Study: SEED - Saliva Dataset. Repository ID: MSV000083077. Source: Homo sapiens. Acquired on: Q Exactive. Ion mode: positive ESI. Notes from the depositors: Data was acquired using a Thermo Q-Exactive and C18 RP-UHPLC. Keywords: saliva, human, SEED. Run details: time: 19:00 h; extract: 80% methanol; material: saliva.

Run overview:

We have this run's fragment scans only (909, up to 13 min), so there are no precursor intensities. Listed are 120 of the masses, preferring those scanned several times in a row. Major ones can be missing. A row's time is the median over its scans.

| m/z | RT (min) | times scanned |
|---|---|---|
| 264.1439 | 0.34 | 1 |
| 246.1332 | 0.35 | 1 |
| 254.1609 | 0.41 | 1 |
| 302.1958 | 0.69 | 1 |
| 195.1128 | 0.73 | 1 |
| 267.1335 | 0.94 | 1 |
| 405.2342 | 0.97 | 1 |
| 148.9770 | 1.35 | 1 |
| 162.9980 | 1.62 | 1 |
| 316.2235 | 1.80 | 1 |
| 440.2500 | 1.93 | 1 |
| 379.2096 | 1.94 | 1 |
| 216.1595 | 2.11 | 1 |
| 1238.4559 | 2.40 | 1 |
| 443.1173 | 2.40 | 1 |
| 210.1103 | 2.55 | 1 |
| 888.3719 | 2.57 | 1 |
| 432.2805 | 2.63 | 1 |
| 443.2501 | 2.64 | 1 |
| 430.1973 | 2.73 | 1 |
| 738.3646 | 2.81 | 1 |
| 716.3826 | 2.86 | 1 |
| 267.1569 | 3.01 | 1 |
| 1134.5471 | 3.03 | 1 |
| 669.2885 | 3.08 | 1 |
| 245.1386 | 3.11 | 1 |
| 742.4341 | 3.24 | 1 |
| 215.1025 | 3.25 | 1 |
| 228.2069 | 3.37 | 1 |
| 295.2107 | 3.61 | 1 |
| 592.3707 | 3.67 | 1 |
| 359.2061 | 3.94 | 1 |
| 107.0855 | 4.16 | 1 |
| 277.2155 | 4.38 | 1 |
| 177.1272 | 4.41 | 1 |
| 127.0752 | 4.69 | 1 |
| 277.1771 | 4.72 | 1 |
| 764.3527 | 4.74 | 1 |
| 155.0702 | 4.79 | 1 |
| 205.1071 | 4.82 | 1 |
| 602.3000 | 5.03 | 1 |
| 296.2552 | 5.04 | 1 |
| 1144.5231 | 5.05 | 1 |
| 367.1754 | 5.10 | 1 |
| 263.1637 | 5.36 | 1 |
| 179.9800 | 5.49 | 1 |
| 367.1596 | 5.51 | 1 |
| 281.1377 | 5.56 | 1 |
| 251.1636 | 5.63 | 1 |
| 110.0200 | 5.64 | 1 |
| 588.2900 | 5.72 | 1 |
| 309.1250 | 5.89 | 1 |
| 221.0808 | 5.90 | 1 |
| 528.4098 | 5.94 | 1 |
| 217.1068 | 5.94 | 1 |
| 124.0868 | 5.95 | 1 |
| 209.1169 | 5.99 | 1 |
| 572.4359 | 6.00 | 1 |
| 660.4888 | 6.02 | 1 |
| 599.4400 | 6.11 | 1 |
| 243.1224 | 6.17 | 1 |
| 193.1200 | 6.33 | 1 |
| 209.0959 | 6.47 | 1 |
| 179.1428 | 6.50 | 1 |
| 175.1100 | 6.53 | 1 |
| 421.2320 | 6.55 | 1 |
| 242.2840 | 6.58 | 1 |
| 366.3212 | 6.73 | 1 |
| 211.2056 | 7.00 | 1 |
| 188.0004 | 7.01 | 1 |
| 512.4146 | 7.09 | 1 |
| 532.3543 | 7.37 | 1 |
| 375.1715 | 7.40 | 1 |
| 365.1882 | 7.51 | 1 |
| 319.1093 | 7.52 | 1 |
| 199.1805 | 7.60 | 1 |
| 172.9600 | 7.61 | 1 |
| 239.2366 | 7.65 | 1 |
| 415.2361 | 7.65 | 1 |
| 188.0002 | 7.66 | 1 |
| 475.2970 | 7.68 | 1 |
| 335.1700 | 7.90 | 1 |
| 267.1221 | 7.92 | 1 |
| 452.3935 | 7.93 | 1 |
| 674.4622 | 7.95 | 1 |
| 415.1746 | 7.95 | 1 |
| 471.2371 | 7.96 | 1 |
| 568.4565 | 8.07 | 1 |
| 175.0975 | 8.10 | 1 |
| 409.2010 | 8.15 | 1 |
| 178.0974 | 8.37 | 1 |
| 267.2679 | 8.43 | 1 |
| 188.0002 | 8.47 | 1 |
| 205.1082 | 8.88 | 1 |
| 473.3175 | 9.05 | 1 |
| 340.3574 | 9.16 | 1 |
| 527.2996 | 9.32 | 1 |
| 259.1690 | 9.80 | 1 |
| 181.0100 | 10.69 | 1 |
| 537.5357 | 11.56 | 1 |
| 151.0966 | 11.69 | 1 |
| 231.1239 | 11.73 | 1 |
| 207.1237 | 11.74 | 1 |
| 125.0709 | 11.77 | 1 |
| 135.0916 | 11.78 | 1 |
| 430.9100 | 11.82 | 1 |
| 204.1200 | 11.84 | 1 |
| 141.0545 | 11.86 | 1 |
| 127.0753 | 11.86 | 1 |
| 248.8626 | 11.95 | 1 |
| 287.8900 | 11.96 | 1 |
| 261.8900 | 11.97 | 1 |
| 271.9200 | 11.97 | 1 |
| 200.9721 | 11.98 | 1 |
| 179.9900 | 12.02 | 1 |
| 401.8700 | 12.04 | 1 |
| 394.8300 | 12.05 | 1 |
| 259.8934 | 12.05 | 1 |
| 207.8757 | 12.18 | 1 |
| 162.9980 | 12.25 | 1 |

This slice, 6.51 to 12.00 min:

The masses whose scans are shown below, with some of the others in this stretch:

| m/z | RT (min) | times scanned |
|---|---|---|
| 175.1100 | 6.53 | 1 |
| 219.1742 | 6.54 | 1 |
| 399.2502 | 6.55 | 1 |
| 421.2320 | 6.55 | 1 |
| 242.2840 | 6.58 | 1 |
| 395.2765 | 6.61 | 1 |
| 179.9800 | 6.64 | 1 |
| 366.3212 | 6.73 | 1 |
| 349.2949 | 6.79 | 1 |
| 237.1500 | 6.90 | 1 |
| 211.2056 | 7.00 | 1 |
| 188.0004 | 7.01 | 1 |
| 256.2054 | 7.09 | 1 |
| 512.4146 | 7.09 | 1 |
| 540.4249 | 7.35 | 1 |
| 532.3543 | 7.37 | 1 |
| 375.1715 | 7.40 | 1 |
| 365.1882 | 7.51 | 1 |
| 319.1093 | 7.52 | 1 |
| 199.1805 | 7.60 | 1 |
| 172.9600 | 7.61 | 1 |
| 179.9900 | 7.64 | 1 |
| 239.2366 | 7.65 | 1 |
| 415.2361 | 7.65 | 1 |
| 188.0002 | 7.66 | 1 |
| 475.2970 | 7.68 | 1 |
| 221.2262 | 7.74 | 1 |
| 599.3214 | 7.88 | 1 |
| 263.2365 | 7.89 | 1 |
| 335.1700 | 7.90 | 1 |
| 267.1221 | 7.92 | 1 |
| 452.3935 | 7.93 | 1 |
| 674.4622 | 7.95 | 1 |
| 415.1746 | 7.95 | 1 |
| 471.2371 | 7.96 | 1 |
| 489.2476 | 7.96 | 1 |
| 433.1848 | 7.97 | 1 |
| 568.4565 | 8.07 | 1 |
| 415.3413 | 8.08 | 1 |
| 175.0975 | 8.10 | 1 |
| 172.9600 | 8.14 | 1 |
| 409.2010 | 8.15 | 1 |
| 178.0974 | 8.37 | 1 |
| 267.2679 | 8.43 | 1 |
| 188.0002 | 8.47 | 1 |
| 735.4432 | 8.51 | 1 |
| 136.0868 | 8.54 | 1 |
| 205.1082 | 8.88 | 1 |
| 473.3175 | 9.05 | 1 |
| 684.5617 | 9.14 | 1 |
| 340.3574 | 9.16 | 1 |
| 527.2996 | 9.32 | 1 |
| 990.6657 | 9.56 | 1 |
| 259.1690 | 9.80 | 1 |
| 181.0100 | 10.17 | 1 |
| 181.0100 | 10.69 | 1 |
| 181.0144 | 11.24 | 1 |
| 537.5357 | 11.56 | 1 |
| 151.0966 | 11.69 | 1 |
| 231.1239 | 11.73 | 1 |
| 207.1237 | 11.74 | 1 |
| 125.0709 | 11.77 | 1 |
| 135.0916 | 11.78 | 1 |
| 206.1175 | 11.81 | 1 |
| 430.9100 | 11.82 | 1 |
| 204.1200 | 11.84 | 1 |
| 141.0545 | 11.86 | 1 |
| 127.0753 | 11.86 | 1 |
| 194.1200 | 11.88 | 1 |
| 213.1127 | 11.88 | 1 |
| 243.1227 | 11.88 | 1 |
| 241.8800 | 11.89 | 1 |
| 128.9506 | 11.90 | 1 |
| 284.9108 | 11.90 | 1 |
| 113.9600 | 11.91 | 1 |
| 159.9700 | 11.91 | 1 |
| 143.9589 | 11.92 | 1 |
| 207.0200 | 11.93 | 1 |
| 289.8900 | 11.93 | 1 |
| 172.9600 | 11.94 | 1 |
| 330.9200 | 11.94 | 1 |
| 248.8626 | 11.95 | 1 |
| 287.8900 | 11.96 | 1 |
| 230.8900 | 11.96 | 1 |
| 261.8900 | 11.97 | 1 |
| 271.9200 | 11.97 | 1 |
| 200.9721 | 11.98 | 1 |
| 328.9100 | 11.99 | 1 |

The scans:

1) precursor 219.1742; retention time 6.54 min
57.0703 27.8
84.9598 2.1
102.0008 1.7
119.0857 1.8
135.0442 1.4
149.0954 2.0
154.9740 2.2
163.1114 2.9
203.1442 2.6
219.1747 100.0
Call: C15H23O+; most likely C15H22O as [M+H]+. No structure assigned. Estimated probability 0.96.
Chance of each structure for C15H22O [M+H]+: 3,5-Di-tert-butylbenzaldehyde, CC(C)(C)c1cc(C=O)cc(C(C)(C)C)c1 (0.13); other (0.87)
Annotated peaks: 57.0703 C4H9+; 119.0857 C9H11+; 149.0954 C10H13O+ (C5H10 lost); 163.1114 C11H15O+ (C4H8 lost); 219.1747 precursor

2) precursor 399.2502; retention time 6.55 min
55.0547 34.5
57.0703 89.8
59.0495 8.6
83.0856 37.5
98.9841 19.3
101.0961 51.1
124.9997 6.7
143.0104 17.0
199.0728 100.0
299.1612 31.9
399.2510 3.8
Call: C18H39O7P, seen as [M+H]+; assigned to Tri(butoxyethyl)phosphate, CCCCOCCOP(=O)(OCCOCCCC)OCCOCCCC. Estimated probability 0.97. Class: Organic phosphoric acids and derivatives.
Chance of each structure for C18H39O7P [M+H]+: Tri(butoxyethyl)phosphate, CCCCOCCOP(=O)(OCCOCCCC)OCCOCCCC (0.97); other (0.03)
Annotated peaks: 55.0547 C4H7+; 57.0703 C4H9+ from *CCCC; 59.0495 C3H7O+; 83.0856 C6H11+; 98.9841 H4O4P+; 101.0961 C6H13O+ from *CCOCCCC; 124.9997 C2H6O4P+; 143.0104 C2H8O5P+; 199.0728 C6H16O5P+; 299.1612 C12H28O6P+ from *OP(=O)(OCCOCCCC)OCCOCCCC; 399.2510 precursor

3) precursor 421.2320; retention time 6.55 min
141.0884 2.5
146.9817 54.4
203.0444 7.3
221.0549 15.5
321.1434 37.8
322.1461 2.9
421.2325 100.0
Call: Elutes with scan 2, and together they fit one molecule, C18H39O7P, as [M+H]+ there and [M+Na]+ here. That would make the ion C18H39NaO7P+.
Chance of each structure for C18H39O7P [M+Na]+: Tri(butoxyethyl)phosphate, CCCCOCCOP(=O)(OCCOCCCC)OCCOCCCC (0.17); other (0.83)
Annotated peaks: 141.0884 C6H14NaO2+; 146.9817 C2H5NaO4P+; 203.0444 C6H13NaO4P+; 221.0549 C6H15NaO5P+; 321.1434 C12H27NaO6P+; 421.2325 precursor

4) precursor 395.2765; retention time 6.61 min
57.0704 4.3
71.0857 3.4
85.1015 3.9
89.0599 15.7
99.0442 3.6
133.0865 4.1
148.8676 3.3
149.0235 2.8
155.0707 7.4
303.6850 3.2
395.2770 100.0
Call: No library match. Ranked ion formulas (unconfirmed): C21H40NaO5+ 0.16. Low-mass fragments fit 155.0707 C8H11O3+, 133.0865 C6H13O3+, 99.0442 C5H7O2+, 89.0599 C4H9O2+, 85.1015 C6H13+, 71.0857 C5H11+, 57.0704 C4H9+.

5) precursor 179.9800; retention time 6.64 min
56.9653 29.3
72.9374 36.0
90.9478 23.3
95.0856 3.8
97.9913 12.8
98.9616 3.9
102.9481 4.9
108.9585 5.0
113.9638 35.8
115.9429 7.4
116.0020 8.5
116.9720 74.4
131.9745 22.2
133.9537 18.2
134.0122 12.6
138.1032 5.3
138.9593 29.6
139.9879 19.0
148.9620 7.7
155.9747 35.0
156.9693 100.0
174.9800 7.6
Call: Likely inorganic or metal-containing ion. Estimated probability 0.80.

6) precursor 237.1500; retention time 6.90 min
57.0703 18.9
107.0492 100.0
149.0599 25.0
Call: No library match. No formula scored well. Low-mass fragments fit 107.0492 C7H7O+, 57.0703 C4H9+.

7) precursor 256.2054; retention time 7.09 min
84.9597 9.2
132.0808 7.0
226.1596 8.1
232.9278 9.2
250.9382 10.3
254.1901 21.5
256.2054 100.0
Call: Best ion formula, uncertain: C18H26N+.

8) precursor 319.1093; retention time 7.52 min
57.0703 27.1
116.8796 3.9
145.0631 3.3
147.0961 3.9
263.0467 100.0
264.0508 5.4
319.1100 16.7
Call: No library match. Ranked ion formulas (unconfirmed): C17H20O4P+ 0.52; C18H20ClO3+ 0.17. If right, neutral C17H19O4P, [M+H]+. Under C17H20O4P+: peaks explained: 263.0467 C13H12O4P+, 57.0703 C4H9+. Mass differences fit C4H8 to 263.0467.

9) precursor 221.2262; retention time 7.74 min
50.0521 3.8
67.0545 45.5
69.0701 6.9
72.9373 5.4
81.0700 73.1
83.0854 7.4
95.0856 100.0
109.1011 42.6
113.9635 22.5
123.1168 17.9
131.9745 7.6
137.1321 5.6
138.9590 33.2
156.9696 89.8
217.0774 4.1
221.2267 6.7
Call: Ion formula C16H29+; adduct and structure open. A better scan would help confirm this. Estimated probability 0.98.
Annotated peaks: 67.0545 C5H7+; 69.0701 C5H9+; 81.0700 C6H9+; 83.0854 C6H11+; 95.0856 C7H11+; 109.1011 C8H13+; 123.1168 C9H15+ (C7H14 lost); 137.1321 C10H17+ (C6H12 lost); 221.2267 precursor

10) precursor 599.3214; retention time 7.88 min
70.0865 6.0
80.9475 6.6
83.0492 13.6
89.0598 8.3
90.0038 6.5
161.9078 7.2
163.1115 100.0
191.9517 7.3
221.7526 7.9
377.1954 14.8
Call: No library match. Ranked ion formulas (unconfirmed): C34H47O9+ 0.40; C29H52NaO9S+ 0.35. Low-mass fragments fit 163.1115 C11H15O+, 89.0598 C4H9O2+, 83.0492 C5H7O+.

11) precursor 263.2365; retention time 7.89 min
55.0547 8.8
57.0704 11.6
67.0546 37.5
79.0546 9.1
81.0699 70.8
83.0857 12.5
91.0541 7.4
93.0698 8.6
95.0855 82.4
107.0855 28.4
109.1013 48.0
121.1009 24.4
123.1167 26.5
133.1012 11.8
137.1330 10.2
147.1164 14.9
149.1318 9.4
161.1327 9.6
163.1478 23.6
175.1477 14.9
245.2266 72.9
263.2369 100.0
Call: Ion formula C18H31O+; adduct and structure open. Estimated probability 1.00.
Annotated peaks: 55.0547 C4H7+; 57.0704 C4H9+; 67.0546 C5H7+; 79.0546 C6H7+; 81.0699 C6H9+; 83.0857 C6H11+; 91.0541 C7H7+; 93.0698 C7H9+; 95.0855 C7H11+; 107.0855 C8H11+; 109.1013 C8H13+; 121.1009 C9H13+; 123.1167 C9H15+; 133.1012 C10H13+; 137.1330 C10H17+; 147.1164 C11H15+; 149.1318 C11H17+; 161.1327 C12H17+; 163.1478 C12H19+; 175.1477 C13H19+ (C5H12O lost); 245.2266 C18H29+ (H2O lost); 263.2369 precursor

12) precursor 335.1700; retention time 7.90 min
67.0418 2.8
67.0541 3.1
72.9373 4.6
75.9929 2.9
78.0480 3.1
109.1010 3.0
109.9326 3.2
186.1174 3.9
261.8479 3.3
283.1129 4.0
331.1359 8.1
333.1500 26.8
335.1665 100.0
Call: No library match. No formula scored well. Low-mass fragments fit 109.1010 C8H13+, 67.0541 C5H7+.

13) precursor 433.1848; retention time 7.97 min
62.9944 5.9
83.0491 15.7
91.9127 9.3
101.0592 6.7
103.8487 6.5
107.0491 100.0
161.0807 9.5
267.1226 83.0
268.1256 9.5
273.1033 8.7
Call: C23H29O8+; most likely C23H28O8 as [M+H]+. No structure assigned. Estimated probability 0.90.
Chance of each structure for C23H28O8 [M+H]+: O=C(CCc1ccc(O)cc1)OCC(CO)(CO)COC(=O)CCc1ccc(O)cc1 (in silico) (0.21); other (0.79)
Annotated peaks: 83.0491 C5H7O+; 101.0592 C5H9O2+; 107.0491 C7H7O+; 161.0807 C7H13O4+; 267.1226 C14H19O5+

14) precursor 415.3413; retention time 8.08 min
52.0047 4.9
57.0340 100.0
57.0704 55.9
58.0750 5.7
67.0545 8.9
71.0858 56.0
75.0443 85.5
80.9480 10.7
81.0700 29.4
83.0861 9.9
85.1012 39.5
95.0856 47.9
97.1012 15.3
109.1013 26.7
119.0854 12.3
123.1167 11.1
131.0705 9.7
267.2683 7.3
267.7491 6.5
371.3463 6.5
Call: C24H47O5+; most likely C24H46O5 as [M+H]+. No structure assigned. Estimated probability 0.80.
Chance of each structure for C24H48O6 [M+H-H2O]+: 3-(2,3-Dihydroxypropoxy)-2-hydroxypropyl stearate, CCCCCCCCCCCCCCCCCC(=O)OCC(O)COCC(O)CO (0.11); [2-(2,3-dihydroxypropoxy)-3-hydroxypropyl] octadecanoate, CCCCCCCCCCCCCCCCCC(=O)OCC(CO)OCC(O)CO (0.03); other (0.86)
Annotated peaks: 57.0340 C3H5O+; 57.0704 C4H9+; 67.0545 C5H7+; 71.0858 C5H11+; 75.0443 C3H7O2+; 81.0700 C6H9+; 83.0861 C6H11+; 85.1012 C6H13+; 95.0856 C7H11+; 97.1012 C7H13+; 109.1013 C8H13+; 119.0854 C9H11+; 123.1167 C9H15+; 131.0705 C6H11O3+; 267.2683 C18H35O+

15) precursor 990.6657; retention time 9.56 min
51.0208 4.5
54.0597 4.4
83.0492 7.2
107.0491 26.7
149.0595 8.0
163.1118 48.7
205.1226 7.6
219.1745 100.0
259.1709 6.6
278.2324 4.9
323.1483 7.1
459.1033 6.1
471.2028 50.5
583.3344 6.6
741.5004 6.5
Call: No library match. No formula scored well. Low-mass fragments fit 163.1118 C11H15O+, 107.0491 C7H7O+, 83.0492 C5H7O+.

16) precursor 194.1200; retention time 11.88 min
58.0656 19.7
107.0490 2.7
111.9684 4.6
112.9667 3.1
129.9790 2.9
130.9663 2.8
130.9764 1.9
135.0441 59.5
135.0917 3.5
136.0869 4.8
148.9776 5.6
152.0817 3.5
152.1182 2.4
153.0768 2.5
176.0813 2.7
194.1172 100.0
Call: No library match. No formula scored well. Low-mass fragments fit 58.0656 C3H8N+.

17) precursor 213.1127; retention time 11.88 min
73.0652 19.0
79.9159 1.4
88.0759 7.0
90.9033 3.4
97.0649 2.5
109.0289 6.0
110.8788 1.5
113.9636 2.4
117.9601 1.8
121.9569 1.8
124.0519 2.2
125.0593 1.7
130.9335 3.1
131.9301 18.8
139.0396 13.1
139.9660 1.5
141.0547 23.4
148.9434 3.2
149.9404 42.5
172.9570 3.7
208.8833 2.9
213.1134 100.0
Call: Ion formula C11H17O4+; adduct and structure open. A better scan would help confirm this.

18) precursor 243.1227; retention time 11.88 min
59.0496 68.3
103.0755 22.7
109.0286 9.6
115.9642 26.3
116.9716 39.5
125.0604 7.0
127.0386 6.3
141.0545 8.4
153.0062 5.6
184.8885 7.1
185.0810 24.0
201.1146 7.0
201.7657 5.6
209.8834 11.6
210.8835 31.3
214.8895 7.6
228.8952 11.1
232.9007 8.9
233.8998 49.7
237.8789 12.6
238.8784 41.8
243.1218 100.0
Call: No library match. No formula scored well. Low-mass fragments fit 141.0545 C7H9O3+, 109.0286 C6H5O2+, 103.0755 C5H11O2+, 59.0496 C3H7O+.

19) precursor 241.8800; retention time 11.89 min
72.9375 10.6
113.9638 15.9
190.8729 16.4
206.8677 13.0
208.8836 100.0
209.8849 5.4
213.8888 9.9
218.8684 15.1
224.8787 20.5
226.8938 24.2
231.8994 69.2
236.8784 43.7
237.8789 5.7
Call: Likely inorganic or metal-containing ion. Estimated probability 0.80.

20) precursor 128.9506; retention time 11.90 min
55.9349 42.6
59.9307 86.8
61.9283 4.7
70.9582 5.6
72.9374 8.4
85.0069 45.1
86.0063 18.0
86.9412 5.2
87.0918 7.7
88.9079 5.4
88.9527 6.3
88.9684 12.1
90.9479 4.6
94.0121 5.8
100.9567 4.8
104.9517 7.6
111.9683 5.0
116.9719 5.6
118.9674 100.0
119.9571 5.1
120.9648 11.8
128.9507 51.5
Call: Likely inorganic or metal-containing ion. Estimated probability 0.80.

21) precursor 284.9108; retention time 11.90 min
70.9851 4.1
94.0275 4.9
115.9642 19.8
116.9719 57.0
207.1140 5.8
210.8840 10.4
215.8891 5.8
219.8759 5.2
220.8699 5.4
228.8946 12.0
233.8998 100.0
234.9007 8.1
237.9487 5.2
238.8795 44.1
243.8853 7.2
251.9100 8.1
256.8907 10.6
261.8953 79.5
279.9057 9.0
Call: Likely inorganic or metal-containing ion. Estimated probability 0.80.

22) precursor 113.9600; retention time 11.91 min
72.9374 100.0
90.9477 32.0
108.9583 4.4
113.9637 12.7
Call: Likely inorganic or metal-containing ion. Estimated probability 0.80.

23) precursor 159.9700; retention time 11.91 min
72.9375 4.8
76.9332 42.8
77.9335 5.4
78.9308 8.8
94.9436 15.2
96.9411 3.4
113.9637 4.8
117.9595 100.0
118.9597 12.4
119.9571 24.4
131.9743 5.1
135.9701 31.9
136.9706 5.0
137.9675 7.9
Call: Likely inorganic or metal-containing ion. Estimated probability 0.80.

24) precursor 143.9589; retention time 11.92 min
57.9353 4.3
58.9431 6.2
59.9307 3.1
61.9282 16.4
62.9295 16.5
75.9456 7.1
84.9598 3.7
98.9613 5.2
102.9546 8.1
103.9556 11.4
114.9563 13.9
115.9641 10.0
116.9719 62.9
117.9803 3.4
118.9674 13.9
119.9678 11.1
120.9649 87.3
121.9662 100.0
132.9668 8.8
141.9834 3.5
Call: Likely inorganic or metal-containing ion. Estimated probability 0.80.

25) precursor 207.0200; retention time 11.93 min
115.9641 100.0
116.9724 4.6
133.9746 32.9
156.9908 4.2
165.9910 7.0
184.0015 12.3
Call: Likely inorganic or metal-containing ion. A better scan would help confirm this. Estimated probability 0.78.

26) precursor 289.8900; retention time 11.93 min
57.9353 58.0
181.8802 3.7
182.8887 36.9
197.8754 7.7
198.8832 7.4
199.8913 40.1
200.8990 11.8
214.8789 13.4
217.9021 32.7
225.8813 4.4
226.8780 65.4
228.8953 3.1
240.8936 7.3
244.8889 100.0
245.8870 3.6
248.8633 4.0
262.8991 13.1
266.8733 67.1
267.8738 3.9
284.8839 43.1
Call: Likely inorganic or metal-containing ion. Estimated probability 0.80.

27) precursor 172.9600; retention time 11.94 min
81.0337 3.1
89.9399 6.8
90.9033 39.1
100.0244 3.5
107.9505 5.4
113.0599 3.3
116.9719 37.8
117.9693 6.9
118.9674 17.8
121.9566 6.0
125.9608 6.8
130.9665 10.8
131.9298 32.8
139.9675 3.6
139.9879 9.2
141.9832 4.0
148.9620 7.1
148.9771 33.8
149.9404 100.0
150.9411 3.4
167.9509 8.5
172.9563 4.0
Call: Likely inorganic or metal-containing ion. Estimated probability 0.80.

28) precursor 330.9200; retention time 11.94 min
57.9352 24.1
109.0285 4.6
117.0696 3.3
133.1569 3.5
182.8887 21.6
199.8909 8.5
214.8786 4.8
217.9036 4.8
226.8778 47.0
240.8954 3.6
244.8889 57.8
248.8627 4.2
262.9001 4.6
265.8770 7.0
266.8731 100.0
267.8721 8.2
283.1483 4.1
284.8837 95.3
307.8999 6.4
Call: Likely inorganic or metal-containing ion. Estimated probability 0.80.

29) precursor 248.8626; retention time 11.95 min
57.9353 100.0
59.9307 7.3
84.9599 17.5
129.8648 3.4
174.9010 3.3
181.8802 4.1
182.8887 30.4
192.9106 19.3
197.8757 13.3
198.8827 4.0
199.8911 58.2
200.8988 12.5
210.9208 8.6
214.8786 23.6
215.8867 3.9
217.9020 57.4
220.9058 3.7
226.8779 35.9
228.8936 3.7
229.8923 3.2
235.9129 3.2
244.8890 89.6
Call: Likely inorganic or metal-containing ion. Estimated probability 0.80.

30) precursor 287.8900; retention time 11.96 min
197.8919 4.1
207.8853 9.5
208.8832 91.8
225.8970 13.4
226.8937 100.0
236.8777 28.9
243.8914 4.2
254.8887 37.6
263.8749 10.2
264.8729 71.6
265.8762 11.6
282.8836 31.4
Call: Likely inorganic or metal-containing ion. Estimated probability 0.80.

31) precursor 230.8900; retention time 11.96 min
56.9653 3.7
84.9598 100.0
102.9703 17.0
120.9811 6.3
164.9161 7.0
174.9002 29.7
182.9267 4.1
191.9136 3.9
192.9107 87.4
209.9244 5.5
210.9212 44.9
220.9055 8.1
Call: Likely inorganic or metal-containing ion. Estimated probability 0.80.

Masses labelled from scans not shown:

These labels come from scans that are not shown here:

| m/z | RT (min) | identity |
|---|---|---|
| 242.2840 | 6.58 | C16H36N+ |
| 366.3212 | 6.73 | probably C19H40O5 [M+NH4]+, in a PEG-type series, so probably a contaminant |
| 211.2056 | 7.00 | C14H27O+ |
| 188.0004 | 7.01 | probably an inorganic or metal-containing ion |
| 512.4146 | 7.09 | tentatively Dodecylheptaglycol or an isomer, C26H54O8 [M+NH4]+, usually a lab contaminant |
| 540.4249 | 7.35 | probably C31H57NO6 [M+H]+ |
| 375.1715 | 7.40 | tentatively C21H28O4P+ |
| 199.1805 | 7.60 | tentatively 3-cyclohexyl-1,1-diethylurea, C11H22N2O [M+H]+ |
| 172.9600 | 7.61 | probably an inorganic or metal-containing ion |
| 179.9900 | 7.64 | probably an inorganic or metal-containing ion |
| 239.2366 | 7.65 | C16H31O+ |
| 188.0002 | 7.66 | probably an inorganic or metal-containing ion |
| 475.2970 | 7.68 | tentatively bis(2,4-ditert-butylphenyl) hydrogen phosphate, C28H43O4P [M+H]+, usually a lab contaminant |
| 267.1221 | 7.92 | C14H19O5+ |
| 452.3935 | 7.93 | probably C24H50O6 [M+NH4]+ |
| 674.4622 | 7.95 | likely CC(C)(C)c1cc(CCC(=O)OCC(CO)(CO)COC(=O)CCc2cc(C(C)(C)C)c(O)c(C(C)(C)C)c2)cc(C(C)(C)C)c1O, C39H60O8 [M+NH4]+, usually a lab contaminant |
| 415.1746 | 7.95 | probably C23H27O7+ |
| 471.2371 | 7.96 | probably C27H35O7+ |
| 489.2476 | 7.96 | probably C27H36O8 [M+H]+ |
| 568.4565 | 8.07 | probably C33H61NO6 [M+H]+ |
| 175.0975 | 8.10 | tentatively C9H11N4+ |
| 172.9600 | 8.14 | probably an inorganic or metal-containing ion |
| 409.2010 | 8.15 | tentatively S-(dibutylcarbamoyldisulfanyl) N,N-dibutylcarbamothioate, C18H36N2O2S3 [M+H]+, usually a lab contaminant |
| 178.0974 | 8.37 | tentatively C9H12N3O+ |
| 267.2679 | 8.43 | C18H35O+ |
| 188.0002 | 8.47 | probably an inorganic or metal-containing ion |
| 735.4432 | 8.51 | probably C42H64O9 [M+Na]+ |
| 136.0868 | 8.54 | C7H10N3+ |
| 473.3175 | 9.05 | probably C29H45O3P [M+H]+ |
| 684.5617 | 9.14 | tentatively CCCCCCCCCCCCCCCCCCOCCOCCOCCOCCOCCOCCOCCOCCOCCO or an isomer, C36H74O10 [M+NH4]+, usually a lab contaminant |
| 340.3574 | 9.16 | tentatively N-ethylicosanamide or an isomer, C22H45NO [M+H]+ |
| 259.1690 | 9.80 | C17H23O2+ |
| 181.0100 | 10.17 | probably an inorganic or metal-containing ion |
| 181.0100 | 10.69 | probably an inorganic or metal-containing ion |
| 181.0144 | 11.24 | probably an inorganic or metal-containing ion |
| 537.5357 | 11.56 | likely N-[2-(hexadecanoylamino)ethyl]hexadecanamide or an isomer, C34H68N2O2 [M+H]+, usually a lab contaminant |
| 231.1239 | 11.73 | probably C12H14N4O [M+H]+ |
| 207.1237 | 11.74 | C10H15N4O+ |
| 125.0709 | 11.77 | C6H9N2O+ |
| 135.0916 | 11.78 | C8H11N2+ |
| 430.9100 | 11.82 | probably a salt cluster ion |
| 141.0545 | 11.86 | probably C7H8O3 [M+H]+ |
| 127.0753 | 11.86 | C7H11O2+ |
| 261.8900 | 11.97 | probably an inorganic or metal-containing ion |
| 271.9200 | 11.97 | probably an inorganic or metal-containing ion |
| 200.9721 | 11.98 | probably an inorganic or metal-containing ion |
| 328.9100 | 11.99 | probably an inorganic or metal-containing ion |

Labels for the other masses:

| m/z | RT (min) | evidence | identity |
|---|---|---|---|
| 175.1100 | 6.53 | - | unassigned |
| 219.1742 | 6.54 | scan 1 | probably C15H22O [M+H]+ |
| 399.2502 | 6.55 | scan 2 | Tri(butoxyethyl)phosphate, C18H39O7P [M+H]+, usually a lab contaminant |
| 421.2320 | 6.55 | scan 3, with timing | probably [M+Na]+ of the molecule that gives 399.2502 (Tri(butoxyethyl)phosphate), usually a lab contaminant |
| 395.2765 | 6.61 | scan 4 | unassigned |
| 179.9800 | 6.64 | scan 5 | probably an inorganic or metal-containing ion |
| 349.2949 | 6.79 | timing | probably [M+H]+ of the molecule that gives 366.3212 (C19H40O5), in a PEG-type series, so probably a contaminant |
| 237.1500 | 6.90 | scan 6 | unassigned |
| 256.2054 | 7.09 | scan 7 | tentatively C18H26N+ |
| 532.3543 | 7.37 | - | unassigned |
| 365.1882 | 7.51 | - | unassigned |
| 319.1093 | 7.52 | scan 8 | unassigned |
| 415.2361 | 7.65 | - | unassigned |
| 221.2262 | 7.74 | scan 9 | probably C16H29+ |
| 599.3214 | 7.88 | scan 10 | unassigned |
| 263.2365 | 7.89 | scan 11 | C18H31O+ |
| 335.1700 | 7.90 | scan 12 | unassigned |
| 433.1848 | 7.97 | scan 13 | probably C23H28O8 [M+H]+ |
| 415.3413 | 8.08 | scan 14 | probably C24H46O5 [M+H]+ |
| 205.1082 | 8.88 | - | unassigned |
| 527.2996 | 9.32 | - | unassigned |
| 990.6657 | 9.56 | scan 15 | unassigned |
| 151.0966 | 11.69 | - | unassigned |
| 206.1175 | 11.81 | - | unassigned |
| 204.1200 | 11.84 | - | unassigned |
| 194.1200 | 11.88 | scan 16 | unassigned |
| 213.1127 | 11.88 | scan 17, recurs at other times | probably C11H17O4+ (perhaps background, or a peak's tail) |
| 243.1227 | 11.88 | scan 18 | unassigned |
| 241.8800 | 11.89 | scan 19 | probably an inorganic or metal-containing ion |
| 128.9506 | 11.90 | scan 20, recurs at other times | probably an inorganic or metal-containing ion (perhaps background, or a peak's tail) |
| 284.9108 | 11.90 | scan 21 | probably an inorganic or metal-containing ion |
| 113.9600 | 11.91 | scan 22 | probably an inorganic or metal-containing ion |
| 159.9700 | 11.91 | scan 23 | probably an inorganic or metal-containing ion |
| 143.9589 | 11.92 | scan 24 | probably an inorganic or metal-containing ion |
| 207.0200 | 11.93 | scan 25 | probably an inorganic or metal-containing ion |
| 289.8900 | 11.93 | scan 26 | probably an inorganic or metal-containing ion |
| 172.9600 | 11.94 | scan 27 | probably an inorganic or metal-containing ion |
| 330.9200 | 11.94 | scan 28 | probably an inorganic or metal-containing ion |
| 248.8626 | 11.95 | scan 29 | probably an inorganic or metal-containing ion |
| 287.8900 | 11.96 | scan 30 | probably an inorganic or metal-containing ion |
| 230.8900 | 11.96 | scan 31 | probably an inorganic or metal-containing ion |

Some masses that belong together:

- At 6.55 min, 2 masses probably come from one molecule, Tri(butoxyethyl)phosphate (C18H39O7P), usually a lab contaminant: 399.2502 [M+H]+ and 421.2320 [M+Na]+.
- At 6.73 min, 2 masses probably come from one molecule, C19H40O5, in a PEG-type series, so probably a contaminant: 366.3212 [M+NH4]+ and 349.2949 [M+H]+.